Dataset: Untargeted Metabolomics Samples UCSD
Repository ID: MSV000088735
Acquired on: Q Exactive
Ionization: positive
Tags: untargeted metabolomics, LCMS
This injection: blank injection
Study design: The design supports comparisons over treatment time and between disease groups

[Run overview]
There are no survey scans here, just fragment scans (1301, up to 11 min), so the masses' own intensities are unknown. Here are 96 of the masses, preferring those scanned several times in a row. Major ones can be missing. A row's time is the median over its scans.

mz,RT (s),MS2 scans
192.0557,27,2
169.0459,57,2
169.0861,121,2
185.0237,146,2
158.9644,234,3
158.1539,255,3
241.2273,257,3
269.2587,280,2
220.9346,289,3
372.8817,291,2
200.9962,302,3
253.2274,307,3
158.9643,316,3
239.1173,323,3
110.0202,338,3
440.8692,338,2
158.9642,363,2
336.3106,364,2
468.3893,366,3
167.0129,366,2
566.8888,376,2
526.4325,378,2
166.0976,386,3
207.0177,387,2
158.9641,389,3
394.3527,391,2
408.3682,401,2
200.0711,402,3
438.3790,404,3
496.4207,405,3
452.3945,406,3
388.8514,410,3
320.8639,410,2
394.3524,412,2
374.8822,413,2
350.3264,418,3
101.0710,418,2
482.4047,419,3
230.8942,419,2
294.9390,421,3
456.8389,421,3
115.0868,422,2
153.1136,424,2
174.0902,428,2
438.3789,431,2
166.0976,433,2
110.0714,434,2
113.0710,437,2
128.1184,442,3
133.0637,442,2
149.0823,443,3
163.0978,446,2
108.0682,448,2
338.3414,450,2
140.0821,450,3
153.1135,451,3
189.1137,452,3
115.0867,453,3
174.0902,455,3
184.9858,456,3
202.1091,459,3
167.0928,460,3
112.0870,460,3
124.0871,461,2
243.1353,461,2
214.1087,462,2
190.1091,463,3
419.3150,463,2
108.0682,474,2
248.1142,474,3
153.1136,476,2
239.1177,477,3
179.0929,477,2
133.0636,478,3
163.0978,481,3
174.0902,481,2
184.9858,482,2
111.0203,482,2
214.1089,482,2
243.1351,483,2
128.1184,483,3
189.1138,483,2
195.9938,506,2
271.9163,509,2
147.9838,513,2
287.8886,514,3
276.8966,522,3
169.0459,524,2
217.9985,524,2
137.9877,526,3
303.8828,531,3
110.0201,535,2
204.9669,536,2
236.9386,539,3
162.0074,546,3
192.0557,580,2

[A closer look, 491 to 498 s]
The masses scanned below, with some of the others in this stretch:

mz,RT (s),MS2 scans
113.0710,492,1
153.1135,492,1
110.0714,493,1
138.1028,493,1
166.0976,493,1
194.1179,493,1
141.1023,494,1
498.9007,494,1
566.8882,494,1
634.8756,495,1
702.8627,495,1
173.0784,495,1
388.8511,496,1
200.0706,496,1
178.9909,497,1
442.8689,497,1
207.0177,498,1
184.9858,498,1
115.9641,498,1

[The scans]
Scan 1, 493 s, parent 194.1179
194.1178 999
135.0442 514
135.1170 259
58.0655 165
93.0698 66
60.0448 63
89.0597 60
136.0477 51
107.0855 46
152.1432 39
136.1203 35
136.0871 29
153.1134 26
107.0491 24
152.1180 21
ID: Ion formula probably C11H16NO2+. Estimated probability 0.80.
Assigned peaks:
  58.0655: C3H8N+
  60.0448: C2H6NO+
  93.0698: C7H9+
  107.0491: C7H7O+ loss of C4H9NO
  107.0855: C8H11+ loss of C3H5NO2
  135.0442: C8H7O2+ loss of C3H9N
  135.1170: C10H15+ loss of CHNO2
  194.1178: C11H16NO2+ (precursor)

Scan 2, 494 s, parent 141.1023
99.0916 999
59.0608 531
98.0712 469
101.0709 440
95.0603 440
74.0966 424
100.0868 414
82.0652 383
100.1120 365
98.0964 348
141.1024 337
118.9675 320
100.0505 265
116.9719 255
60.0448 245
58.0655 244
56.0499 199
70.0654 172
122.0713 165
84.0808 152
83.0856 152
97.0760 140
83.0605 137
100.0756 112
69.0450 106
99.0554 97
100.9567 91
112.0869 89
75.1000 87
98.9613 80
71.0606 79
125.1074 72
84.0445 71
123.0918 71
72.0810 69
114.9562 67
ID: Likely formula C7H12N2O ([M+H]+, ion C7H13N2O+). Estimated probability 0.83.
Assigned peaks:
  56.0499: C3H6N+ loss of C4H7NO
  58.0655: C3H8N+ loss of C4H5NO
  59.0608: C2H7N2+ loss of C5H6O
  60.0448: C2H6NO+ loss of C5H7N
  69.0450: C3H5N2+ loss of C4H8O
  70.0654: C4H8N+ loss of C3H5NO
  71.0606: C3H7N2+ loss of C4H6O
  72.0810: C4H10N+ loss of C3H3NO
  74.0966: C4H12N+ loss of C3HNO
  82.0652: C5H8N+ loss of C2H5NO
  83.0605: C4H7N2+ loss of C3H6O
  83.0856: C6H11+ loss of CH2N2O
  84.0445: C4H6NO+ loss of C3H7N
  84.0808: C5H10N+ loss of C2H3NO
  95.0603: C5H7N2+ loss of C2H6O
  97.0760: C5H9N2+ loss of C2H4O
  98.0964: C6H12N+ loss of HNCO
  99.0554: C4H7N2O+ loss of C3H6
  99.0916: C5H11N2+ loss of C2H2O
  100.0756: C5H10NO+ loss of C2H3N
  101.0709: C4H9N2O+ loss of C3H4
  123.0918: C7H11N2+ loss of H2O
  141.1024: C7H13N2O+ (precursor)

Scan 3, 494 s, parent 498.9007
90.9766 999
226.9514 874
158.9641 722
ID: Likely salt cluster ion. Estimated probability 0.96.

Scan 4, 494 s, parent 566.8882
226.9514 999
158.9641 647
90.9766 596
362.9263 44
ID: Likely salt cluster ion. Estimated probability 0.80.

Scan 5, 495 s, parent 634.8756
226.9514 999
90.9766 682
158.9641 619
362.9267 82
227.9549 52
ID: Likely salt cluster ion. Estimated probability 0.80.

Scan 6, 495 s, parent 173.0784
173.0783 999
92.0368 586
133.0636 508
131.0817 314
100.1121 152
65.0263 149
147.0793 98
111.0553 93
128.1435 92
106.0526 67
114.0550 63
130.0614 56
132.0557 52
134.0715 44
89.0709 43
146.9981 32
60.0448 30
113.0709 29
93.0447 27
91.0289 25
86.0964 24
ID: Unassigned.

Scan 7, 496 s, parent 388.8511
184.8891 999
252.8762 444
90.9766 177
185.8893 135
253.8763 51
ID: Likely inorganic or metal-containing ion. Estimated probability 0.80.

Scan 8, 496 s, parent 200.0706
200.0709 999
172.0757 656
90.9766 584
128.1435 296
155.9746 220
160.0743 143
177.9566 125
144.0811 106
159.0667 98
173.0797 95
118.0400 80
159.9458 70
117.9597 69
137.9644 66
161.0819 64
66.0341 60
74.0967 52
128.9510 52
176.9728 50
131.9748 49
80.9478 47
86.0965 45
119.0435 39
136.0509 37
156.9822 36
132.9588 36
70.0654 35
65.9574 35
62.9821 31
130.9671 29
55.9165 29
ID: Ion formula probably C12H10NO2+. This spectrum alone may not be enough to confirm it.

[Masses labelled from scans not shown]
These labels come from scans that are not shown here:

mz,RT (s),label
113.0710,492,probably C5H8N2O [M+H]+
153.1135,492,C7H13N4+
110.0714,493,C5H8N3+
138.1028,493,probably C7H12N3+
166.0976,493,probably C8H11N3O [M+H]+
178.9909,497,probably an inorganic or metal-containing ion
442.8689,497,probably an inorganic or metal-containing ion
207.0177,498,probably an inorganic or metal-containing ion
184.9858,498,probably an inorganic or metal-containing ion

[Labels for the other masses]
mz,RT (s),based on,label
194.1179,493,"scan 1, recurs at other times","tentatively C11H16NO2+ (perhaps background, or a peak's tail)"
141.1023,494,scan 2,probably C7H12N2O [M+H]+
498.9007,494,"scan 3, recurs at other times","probably a salt cluster ion (perhaps background, or a peak's tail)"
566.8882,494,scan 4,probably a salt cluster ion
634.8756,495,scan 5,probably a salt cluster ion
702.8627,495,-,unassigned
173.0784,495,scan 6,unassigned
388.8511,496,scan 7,probably an inorganic or metal-containing ion
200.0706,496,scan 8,tentatively C12H10NO2+
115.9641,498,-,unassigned